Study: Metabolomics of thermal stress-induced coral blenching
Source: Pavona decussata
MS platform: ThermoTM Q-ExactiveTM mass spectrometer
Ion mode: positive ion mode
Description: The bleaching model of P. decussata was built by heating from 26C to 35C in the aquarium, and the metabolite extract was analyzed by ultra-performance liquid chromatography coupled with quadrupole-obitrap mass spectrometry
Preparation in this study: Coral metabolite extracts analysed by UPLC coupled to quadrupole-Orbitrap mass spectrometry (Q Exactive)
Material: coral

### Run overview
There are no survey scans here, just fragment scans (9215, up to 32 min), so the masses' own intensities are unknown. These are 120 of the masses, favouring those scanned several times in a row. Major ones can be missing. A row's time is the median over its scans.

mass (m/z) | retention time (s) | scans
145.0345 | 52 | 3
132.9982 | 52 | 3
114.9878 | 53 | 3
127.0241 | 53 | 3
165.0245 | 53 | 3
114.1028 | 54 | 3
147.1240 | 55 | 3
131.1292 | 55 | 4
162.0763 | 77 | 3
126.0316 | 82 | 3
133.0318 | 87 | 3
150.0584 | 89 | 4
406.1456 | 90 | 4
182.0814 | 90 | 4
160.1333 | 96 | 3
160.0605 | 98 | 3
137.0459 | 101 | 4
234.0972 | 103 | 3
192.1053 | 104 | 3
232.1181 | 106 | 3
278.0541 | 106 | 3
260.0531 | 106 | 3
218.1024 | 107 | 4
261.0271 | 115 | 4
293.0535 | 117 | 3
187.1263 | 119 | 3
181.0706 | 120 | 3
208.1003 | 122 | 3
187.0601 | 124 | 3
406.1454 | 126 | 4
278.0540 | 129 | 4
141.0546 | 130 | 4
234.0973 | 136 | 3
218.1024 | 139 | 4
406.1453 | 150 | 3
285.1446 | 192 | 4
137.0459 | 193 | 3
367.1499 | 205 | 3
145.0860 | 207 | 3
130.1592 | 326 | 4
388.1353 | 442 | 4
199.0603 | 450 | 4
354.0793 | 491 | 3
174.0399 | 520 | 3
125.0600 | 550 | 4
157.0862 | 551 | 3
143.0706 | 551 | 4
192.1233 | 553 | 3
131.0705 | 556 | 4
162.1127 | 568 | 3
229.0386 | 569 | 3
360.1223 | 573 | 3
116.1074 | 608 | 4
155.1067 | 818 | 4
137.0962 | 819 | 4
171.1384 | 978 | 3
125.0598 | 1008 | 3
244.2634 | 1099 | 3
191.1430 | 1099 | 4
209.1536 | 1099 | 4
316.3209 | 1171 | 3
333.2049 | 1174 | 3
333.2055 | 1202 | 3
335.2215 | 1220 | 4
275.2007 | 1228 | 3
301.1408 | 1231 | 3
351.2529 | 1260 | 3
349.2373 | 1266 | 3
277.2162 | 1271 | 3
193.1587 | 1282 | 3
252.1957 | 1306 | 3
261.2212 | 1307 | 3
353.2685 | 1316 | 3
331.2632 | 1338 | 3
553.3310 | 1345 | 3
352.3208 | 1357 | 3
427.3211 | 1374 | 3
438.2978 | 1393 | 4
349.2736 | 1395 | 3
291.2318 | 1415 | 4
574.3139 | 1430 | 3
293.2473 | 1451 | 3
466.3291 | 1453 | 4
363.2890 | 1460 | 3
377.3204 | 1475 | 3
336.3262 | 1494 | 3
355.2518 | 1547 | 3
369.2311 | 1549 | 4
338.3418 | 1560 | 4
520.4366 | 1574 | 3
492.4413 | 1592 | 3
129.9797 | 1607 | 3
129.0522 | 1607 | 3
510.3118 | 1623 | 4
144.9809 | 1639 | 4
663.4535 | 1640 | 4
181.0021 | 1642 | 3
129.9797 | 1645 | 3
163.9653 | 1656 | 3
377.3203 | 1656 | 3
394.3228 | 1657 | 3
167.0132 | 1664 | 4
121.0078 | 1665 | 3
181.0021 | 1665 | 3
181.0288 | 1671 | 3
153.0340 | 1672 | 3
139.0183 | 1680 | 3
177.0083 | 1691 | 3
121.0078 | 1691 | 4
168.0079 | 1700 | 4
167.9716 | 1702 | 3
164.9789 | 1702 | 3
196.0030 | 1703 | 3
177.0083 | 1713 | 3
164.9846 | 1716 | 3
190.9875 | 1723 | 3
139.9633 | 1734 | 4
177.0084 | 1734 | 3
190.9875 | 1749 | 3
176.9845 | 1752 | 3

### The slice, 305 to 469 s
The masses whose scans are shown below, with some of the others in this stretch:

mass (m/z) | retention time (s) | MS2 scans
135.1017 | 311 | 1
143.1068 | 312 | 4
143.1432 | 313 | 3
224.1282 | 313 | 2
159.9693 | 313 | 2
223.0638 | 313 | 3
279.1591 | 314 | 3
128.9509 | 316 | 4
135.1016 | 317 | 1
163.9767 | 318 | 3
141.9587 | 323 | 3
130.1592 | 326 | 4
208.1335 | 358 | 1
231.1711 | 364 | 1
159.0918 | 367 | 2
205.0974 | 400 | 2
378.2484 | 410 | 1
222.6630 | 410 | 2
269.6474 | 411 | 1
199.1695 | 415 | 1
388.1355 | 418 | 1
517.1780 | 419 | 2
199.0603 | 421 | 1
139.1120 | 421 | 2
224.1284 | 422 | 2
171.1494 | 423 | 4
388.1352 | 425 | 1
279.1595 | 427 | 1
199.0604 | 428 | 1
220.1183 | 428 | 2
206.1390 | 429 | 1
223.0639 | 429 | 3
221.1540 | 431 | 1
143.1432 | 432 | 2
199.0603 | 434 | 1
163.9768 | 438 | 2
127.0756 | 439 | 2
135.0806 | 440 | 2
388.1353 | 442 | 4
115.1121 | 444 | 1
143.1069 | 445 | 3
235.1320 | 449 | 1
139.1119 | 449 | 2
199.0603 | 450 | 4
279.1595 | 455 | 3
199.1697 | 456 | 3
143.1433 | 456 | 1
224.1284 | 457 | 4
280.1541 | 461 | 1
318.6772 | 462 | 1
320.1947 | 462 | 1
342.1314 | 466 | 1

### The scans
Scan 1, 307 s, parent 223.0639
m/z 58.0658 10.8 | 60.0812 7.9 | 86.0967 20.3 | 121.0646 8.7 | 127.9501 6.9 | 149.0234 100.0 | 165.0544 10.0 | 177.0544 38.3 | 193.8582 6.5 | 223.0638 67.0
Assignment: By mass alone: 58.0658 C3H8N+.

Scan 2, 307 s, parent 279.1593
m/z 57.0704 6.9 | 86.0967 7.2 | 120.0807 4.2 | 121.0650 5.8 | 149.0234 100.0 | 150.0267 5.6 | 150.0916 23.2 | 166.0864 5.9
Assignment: Likely formula C16H22O4 ([M+H]+, ion C16H23O4+). Class: Benzene and substituted derivatives.
Peaks:
- 149.0234: C8H5O3+
- 121.0650: C8H9O+
- 57.0704: C4H9+
Possible structures for C16H22O4 [M+H]+ (probability):
- Dibutyl phthalate, CCCCOC(=O)c1ccccc1C(=O)OCCCC 0.33
- Diisobutyl phthalate, CC(C)COC(=O)c1ccccc1C(=O)OCC(C)C 0.10
- MEHP, CCCCC(CC)COC(=O)c1ccccc1C(=O)O 0.05
- Octyl hydrogen phthalate, CCCCCCCCOC(=O)c1ccccc1C(=O)O 0.04
- other 0.48

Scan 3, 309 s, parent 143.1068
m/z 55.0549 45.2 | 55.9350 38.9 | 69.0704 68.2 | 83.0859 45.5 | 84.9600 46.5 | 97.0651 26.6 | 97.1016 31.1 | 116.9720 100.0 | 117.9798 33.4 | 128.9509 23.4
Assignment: Likely formula C8H14O2 ([M+H]+, ion C8H15O2+). Some main peaks are unassigned, so the spectrum may be mixed.

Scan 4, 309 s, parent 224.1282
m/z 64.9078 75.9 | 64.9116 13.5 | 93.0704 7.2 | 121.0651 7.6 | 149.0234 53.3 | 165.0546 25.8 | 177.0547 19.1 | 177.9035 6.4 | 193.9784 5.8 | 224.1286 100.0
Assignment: Tentative composition C12H18NO3+. The call may need more than this one scan. Some main peaks are unassigned, so the spectrum may be mixed.

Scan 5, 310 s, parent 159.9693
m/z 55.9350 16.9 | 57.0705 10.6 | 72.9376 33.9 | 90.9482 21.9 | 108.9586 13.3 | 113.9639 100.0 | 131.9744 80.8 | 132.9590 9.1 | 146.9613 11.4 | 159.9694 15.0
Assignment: Likely inorganic or metal-containing ion.

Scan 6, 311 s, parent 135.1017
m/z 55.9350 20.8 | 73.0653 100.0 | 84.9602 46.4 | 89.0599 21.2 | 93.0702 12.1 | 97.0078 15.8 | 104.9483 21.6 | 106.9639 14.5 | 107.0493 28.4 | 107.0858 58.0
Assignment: Likely formula C6H14O3 ([M+H]+, ion C6H15O3+). Some main peaks are unassigned, so the spectrum may be mixed.

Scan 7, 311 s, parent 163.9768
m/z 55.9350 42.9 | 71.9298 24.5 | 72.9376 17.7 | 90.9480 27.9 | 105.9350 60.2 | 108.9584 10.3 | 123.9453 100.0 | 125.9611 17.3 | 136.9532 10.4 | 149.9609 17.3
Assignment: Likely inorganic or metal-containing ion.

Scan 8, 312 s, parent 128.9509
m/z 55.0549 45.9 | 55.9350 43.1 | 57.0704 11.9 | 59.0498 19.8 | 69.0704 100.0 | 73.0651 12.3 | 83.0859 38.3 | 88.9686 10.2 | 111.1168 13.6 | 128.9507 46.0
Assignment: No confident match or formula.

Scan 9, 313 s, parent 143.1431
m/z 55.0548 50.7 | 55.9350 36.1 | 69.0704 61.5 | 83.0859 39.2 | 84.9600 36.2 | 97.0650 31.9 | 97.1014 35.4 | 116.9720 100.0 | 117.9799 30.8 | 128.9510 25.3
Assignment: Likely formula C9H18O ([M+H]+, ion C9H19O+). Some main peaks are unassigned, so the spectrum may be mixed.

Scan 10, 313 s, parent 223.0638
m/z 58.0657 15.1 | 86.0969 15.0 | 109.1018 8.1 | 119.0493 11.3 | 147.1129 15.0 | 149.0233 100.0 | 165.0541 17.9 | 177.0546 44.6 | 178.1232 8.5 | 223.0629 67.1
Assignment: By mass alone: 58.0657 C3H8N+.

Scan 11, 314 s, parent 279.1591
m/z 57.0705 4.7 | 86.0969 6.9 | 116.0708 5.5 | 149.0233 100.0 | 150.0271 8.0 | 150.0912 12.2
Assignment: Likely formula C16H22O4 ([M+H]+, ion C16H23O4+). Class: Benzene and substituted derivatives.
Peaks:
- 149.0233: C8H5O3+
- 57.0705: C4H9+
Possible structures for C16H22O4 [M+H]+ (probability):
- Diisobutyl phthalate, CC(C)COC(=O)c1ccccc1C(=O)OCC(C)C 0.23
- Dibutyl phthalate, CCCCOC(=O)c1ccccc1C(=O)OCCCC 0.12
- Octyl hydrogen phthalate, CCCCCCCCOC(=O)c1ccccc1C(=O)O 0.07
- other 0.58

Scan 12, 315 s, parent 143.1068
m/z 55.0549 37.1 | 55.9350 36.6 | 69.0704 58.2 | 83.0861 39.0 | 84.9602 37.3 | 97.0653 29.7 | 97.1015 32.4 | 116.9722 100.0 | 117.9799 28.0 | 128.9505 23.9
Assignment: Likely formula C8H14O2 ([M+H]+, ion C8H15O2+). Some main peaks are unassigned, so the spectrum may be mixed.

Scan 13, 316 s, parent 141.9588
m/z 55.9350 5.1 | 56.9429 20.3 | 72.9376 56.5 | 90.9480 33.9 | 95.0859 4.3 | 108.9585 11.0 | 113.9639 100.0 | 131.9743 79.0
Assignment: Likely inorganic or metal-containing ion.

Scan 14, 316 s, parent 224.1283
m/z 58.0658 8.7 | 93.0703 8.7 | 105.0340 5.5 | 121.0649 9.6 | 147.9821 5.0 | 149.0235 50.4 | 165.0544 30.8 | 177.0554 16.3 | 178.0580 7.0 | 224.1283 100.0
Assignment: Tentative composition C12H18NO3+. The call may need more than this one scan.

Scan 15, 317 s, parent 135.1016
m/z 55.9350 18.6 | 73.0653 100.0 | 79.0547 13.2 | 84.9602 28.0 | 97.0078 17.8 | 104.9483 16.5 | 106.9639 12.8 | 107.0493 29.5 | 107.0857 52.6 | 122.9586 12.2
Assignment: Likely formula C6H14O3 ([M+H]+, ion C6H15O3+).

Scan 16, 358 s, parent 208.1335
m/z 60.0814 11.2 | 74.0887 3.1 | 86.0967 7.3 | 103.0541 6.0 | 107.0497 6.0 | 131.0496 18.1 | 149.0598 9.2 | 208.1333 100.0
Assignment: Composition C12H18NO2+; not identified further.
Peaks:
- 208.1333: C12H18NO2+ (precursor)
- 149.0598: C9H9O2+
- 131.0496: C9H7O+
- 107.0497: C7H7O+
- 103.0541: C8H7+
- 86.0967: C5H12N+
- 60.0814: C3H10N+
Possible structures for C12H17NO2 [M+H]+ (probability):
- Phenylalanine betaine, C[N+](C)(C)C(Cc1ccccc1)C(=O)[O-] 0.17
- other 0.83

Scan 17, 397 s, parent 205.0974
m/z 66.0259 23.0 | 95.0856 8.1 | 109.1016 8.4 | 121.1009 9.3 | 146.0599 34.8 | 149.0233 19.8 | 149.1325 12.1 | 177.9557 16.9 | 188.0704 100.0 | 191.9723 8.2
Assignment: Likely formula C11H12N2O2 ([M+H]+, ion C11H13N2O2+).
Peaks:
- 188.0704: C11H10NO2+
- 146.0599: C9H8NO+
- 121.1009: C9H13+
- 109.1016: C8H13+
- 95.0856: C7H11+
Possible structures for C11H12N2O2 [M+H]+ (probability):
- 2-(1H-indol-3-ylmethylamino)acetic acid, O=C(O)CNCc1c[nH]c2ccccc12 0.31
- Tryptophan, NC(Cc1c[nH]c2ccccc12)C(=O)O 0.11
- other 0.58

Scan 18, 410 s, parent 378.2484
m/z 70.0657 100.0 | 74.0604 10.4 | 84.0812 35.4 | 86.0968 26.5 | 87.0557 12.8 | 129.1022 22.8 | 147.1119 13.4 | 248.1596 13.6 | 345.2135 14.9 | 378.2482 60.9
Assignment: Candidate ion formulas, none certain: C18H36NO7+ 0.50. By mass alone: 129.1022 C6H13N2O+, 87.0557 C3H7N2O+, 86.0968 C5H12N+, 84.0812 C5H10N+, 74.0604 C3H8NO+, 70.0657 C4H8N+. Often a marker: 86.0968 (leucine or isoleucine immonium), 84.0812 (lysine or pipecolate immonium), 70.0657 (proline immonium); isomers are possible.

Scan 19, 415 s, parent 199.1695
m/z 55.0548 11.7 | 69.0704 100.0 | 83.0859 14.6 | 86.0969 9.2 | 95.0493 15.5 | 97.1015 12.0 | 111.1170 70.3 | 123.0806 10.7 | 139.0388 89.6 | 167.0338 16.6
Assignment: Tentative composition C12H23O2+. The call may need more than this one scan.
Peaks:
- 111.1170: C8H15+
- 97.1015: C7H13+
- 95.0493: C6H7O+
- 83.0859: C6H11+
- 69.0704: C5H9+
- 55.0548: C4H7+

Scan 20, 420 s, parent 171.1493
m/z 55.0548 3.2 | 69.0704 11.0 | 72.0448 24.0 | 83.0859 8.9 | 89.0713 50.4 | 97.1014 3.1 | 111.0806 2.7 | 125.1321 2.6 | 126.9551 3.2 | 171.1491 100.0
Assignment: [M+H]+ of C9H18N2O; best candidate, uncertain: 3-Cyclohexyl-1,1-dimethylurea, CN(C)C(=O)NC1CCCCC1.
Peaks:
- 171.1491: C9H19N2O+ (precursor)
- 111.0806: C7H11O+
- 97.1014: C7H13+
- 89.0713: C3H9N2O+
- 83.0859: C6H11+
- 72.0448: C3H6NO+
- 69.0704: C5H9+
- 55.0548: C4H7+
Possible structures for C9H18N2O [M+H]+ (probability):
- 3-Cyclohexyl-1,1-dimethylurea, CN(C)C(=O)NC1CCCCC1 0.62
- other 0.38

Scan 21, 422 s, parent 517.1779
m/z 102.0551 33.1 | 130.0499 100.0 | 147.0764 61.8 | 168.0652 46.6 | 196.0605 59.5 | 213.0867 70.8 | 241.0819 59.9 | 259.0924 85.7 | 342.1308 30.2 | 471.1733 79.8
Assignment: Tentative composition C20H29N4O12+. Class: Carboxylic acids and derivatives.
Peaks:
- 471.1733: C19H27N4O10+
- 342.1308: C14H20N3O7+
- 259.0924: C10H15N2O6+
- 241.0819: C10H13N2O5+
- 213.0867: C9H13N2O4+
- 196.0605: C9H10NO4+
- 168.0652: C8H10NO3+
- 147.0764: C5H11N2O3+
- 130.0499: C5H8NO3+
- 102.0551: C4H8NO2+

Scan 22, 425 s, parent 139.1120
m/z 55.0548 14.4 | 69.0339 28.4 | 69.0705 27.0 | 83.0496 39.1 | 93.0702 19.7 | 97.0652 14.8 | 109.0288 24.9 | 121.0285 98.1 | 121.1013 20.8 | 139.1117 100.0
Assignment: Composition C9H15O+; not identified further.
Peaks:
- 139.1117: C9H15O+ (precursor)
- 121.1013: C9H13+
- 97.0652: C6H9O+
- 93.0702: C7H9+
- 83.0496: C5H7O+
- 69.0705: C5H9+
- 69.0339: C4H5O+
- 55.0548: C4H7+

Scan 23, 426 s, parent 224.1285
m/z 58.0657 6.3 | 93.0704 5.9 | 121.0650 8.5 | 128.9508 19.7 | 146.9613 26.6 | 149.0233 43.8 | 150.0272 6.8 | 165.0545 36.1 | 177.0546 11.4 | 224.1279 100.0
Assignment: Tentative composition C12H18NO3+. The call may need more than this one scan.

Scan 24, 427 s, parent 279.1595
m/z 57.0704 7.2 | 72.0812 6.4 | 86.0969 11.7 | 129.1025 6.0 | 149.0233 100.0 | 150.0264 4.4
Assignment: By mass alone: 129.1025 C6H13N2O+, 86.0969 C5H12N+, 72.0812 C4H10N+, 57.0704 C4H9+.

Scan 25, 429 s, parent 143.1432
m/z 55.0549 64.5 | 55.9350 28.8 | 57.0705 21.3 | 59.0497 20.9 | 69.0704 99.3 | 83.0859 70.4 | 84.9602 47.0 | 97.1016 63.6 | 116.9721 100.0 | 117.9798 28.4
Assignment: Likely formula C9H18O ([M+H]+, ion C9H19O+).
Peaks:
- 97.1016: C7H13+
- 83.0859: C6H11+
- 69.0704: C5H9+
- 59.0497: C3H7O+
- 57.0705: C4H9+
- 55.0549: C4H7+

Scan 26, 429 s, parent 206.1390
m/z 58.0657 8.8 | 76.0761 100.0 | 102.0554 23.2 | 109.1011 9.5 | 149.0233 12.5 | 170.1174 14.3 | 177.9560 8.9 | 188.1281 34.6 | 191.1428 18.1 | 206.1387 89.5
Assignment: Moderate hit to Dexpanthenol, CC(C)(CO)C(O)C(=O)NCCCO; C9H19NO4 as [M+H]+. The formula is firmer than the structure.
Peaks:
- 206.1387: C9H20NO4+ (precursor)
- 188.1281: C9H18NO3+
- 170.1174: C9H16NO2+
- 102.0554: C4H8NO2+
- 76.0761: C3H10NO+
- 58.0657: C3H8N+

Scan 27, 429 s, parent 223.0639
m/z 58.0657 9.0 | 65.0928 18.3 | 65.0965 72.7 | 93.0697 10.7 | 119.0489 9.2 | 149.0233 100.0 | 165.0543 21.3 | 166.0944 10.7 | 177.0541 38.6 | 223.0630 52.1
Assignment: By mass alone: 93.0697 C7H9+, 58.0657 C3H8N+.

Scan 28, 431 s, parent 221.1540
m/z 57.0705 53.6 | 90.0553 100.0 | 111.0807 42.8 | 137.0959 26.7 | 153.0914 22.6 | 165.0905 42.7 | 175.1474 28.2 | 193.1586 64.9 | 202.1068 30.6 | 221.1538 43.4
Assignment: Likely formula C14H20O2 ([M+H]+, ion C14H21O2+).
Peaks:
- 221.1538: C14H21O2+ (precursor)
- 193.1586: C13H21O+
- 165.0905: C10H13O2+
- 153.0914: C9H13O2+
- 137.0959: C9H13O+
- 111.0807: C7H11O+
- 57.0705: C4H9+
Possible structures for C14H20O2 [M+H]+ (probability):
- 2,6-Di-tert-butyl-1,4-benzoquinone, CC(C)(C)C1=CC(=O)C=C(C(C)(C)C)C1=O 0.11
- 3,5-Di-tert-butyl-o-benzoquinone, CC(C)(C)C1=CC(=O)C(=O)C(C(C)(C)C)=C1 0.05
- other 0.84

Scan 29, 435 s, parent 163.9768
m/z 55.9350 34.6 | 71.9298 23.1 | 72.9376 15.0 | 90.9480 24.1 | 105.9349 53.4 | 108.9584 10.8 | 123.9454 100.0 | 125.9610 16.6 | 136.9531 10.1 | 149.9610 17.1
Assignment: Likely inorganic or metal-containing ion.

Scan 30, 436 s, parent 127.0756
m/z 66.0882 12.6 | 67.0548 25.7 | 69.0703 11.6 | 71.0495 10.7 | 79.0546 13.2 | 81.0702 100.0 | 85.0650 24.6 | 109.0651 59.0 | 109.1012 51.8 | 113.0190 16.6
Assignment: Likely formula C7H10O2 ([M+H]+, ion C7H11O2+).
Peaks:
- 109.0651: C7H9O+
- 85.0650: C5H9O+
- 81.0702: C6H9+
- 79.0546: C6H7+
- 71.0495: C4H7O+
- 69.0703: C5H9+
- 67.0548: C5H7+

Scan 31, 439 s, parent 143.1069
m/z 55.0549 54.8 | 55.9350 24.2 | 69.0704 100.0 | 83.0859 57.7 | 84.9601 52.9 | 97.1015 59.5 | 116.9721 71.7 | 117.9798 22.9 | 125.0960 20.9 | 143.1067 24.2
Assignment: Likely formula C8H14O2 ([M+H]+, ion C8H15O2+).
Peaks:
- 143.1067: C8H15O2+ (precursor)
- 125.0960: C8H13O+
- 97.1015: C7H13+
- 83.0859: C6H11+
- 69.0704: C5H9+
- 55.0549: C4H7+

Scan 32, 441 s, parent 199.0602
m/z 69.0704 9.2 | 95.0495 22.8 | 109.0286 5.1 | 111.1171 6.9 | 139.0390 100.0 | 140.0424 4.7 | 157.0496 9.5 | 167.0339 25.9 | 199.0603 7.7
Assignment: Likely formula C9H10O5 ([M+H]+, ion C9H11O5+).
Peaks:
- 199.0603: C9H11O5+ (precursor)
- 167.0339: C8H7O4+
- 157.0496: C7H9O4+
- 139.0390: C7H7O3+
- 109.0286: C6H5O2+
- 95.0495: C6H7O+
- 69.0704: C5H9+

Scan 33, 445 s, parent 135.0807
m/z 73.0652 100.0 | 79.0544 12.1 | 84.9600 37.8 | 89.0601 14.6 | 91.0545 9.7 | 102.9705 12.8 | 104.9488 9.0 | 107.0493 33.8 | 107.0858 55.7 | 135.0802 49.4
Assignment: Composition C9H11O+; not identified further.

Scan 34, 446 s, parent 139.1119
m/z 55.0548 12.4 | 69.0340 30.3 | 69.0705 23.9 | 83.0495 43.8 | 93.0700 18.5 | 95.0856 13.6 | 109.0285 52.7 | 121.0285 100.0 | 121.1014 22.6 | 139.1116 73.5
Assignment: Composition C9H15O+; not identified further.
Peaks:
- 139.1116: C9H15O+ (precursor)
- 121.1014: C9H13+
- 95.0856: C7H11+
- 93.0700: C7H9+
- 83.0495: C5H7O+
- 69.0705: C5H9+
- 69.0340: C4H5O+
- 55.0548: C4H7+

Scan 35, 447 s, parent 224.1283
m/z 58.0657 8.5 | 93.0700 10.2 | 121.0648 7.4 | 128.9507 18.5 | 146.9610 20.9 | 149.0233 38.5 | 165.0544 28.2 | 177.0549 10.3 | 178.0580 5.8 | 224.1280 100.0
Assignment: Tentative composition C12H18NO3+. The call may need more than this one scan.

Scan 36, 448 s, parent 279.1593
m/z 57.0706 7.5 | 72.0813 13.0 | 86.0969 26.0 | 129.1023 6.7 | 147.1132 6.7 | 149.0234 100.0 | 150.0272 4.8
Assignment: By mass alone: 147.1132 C6H15N2O2+, 129.1023 C6H13N2O+, 86.0969 C5H12N+, 72.0813 C4H10N+, 57.0706 C4H9+. Often a marker: 86.0969 (leucine or isoleucine immonium); isomers are possible.

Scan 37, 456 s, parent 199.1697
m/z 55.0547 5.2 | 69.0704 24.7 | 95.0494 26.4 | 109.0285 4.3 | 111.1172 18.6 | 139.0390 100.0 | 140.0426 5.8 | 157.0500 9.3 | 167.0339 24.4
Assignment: Composition C12H23O2+; not identified further. A better scan would help confirm this. Some main peaks are unassigned, so the spectrum may be mixed.

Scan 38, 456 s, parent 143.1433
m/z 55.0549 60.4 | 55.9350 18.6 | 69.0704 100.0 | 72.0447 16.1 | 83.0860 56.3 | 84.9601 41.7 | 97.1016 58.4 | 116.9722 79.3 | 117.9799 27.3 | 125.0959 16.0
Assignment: Likely formula C9H18O ([M+H]+, ion C9H19O+).
Peaks:
- 97.1016: C7H13+
- 83.0860: C6H11+
- 69.0704: C5H9+
- 55.0549: C4H7+

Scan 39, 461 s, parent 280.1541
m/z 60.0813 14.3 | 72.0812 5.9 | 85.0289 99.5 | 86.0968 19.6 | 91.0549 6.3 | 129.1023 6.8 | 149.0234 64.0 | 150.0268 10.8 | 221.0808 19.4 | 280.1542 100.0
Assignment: Composition C15H22NO4+; not identified further.
Peaks:
- 280.1542: C15H22NO4+ (precursor)
- 221.0808: C12H13O4+
- 149.0234: C8H5O3+
- 91.0549: C7H7+
- 86.0968: C5H12N+
- 85.0289: C4H5O2+
- 72.0812: C4H10N+
- 60.0813: C3H10N+

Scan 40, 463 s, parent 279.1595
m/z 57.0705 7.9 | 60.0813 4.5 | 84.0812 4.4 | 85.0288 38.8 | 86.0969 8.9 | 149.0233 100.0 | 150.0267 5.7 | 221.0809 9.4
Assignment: Likely formula C16H22O4 ([M+H]+, ion C16H23O4+). Class: Benzene and substituted derivatives.
Peaks:
- 221.0809: C12H13O4+
- 149.0233: C8H5O3+
- 85.0288: C4H5O2+
- 57.0705: C4H9+
Possible structures for C16H22O4 [M+H]+ (probability):
- Dibutyl phthalate, CCCCOC(=O)c1ccccc1C(=O)OCCCC 0.49
- Diisobutyl phthalate, CC(C)COC(=O)c1ccccc1C(=O)OCC(C)C 0.08
- MEHP, CCCCC(CC)COC(=O)c1ccccc1C(=O)O 0.04
- Octyl hydrogen phthalate, CCCCCCCCOC(=O)c1ccccc1C(=O)O 0.03
- other 0.36

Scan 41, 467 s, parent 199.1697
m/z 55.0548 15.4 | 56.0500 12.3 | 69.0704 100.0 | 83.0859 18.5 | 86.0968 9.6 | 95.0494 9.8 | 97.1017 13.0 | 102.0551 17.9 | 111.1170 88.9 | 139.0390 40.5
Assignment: Composition C12H23O2+; not identified further.
Peaks:
- 111.1170: C8H15+
- 97.1017: C7H13+
- 95.0494: C6H7O+
- 83.0859: C6H11+
- 69.0704: C5H9+
- 55.0548: C4H7+

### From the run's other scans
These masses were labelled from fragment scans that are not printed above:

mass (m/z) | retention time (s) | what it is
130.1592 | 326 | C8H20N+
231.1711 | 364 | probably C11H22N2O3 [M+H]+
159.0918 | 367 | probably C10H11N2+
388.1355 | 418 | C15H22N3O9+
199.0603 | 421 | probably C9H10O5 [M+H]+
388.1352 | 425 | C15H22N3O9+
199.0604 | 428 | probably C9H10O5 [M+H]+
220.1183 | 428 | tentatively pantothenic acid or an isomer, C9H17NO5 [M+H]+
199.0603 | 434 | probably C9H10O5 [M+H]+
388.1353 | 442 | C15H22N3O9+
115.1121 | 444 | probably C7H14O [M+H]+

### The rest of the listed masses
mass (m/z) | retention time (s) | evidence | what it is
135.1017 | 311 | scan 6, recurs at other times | probably C6H14O3 [M+H]+ (the spectrum may be mixed) (perhaps background, or a peak's tail)
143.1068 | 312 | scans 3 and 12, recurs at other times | probably C8H14O2 [M+H]+ (the spectrum may be mixed) (perhaps background, or a peak's tail)
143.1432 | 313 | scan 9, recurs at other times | probably C9H18O [M+H]+ (the spectrum may be mixed) (perhaps background, or a peak's tail)
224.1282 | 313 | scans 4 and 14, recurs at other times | tentatively C12H18NO3+ (the spectrum may be mixed) (perhaps background, or a peak's tail)
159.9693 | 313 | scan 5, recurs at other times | probably an inorganic or metal-containing ion (perhaps background, or a peak's tail)
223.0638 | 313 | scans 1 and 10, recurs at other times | not assigned (perhaps background, or a peak's tail)
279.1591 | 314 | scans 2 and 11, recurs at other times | probably C16H22O4 [M+H]+ (perhaps background, or a peak's tail)
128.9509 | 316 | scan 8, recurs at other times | not assigned (perhaps background, or a peak's tail)
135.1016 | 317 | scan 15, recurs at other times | probably C6H14O3 [M+H]+ (perhaps background, or a peak's tail)
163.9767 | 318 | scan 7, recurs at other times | probably an inorganic or metal-containing ion (perhaps background, or a peak's tail)
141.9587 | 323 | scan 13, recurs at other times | probably an inorganic or metal-containing ion (perhaps background, or a peak's tail)
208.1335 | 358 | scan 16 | C12H18NO2+
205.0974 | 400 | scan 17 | probably C11H12N2O2 [M+H]+
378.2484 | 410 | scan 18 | not assigned
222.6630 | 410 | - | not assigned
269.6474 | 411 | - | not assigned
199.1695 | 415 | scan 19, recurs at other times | tentatively C12H23O2+ (perhaps background, or a peak's tail)
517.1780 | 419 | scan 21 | tentatively C20H29N4O12+
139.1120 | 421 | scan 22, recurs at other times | C9H15O+ (perhaps background, or a peak's tail)
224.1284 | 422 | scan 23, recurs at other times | tentatively C12H18NO3+ (perhaps background, or a peak's tail)
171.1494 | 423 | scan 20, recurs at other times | tentatively 3-Cyclohexyl-1,1-dimethylurea, C9H18N2O [M+H]+ (perhaps background, or a peak's tail)
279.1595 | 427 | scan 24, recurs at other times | not assigned (perhaps background, or a peak's tail)
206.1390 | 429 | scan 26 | tentatively Dexpanthenol or an isomer, C9H19NO4 [M+H]+
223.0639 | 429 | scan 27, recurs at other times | not assigned (perhaps background, or a peak's tail)
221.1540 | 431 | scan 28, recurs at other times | probably C14H20O2 [M+H]+ (perhaps background, or a peak's tail)
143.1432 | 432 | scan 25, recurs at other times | probably C9H18O [M+H]+ (perhaps background, or a peak's tail)
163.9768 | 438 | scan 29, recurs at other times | probably an inorganic or metal-containing ion (perhaps background, or a peak's tail)
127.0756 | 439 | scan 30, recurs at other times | probably C7H10O2 [M+H]+ (perhaps background, or a peak's tail)
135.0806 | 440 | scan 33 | probably C9H11O+
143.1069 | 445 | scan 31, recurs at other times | probably C8H14O2 [M+H]+ (perhaps background, or a peak's tail)
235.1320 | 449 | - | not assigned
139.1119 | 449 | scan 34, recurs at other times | C9H15O+ (perhaps background, or a peak's tail)
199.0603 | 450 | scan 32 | probably C9H10O5 [M+H]+
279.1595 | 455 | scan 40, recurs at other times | probably C16H22O4 [M+H]+ (perhaps background, or a peak's tail)
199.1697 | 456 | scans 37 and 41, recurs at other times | probably C12H23O2+ (the spectrum may be mixed) (perhaps background, or a peak's tail)
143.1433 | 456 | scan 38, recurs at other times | probably C9H18O [M+H]+ (perhaps background, or a peak's tail)
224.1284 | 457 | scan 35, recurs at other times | tentatively C12H18NO3+ (perhaps background, or a peak's tail)
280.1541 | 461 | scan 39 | C15H22NO4+
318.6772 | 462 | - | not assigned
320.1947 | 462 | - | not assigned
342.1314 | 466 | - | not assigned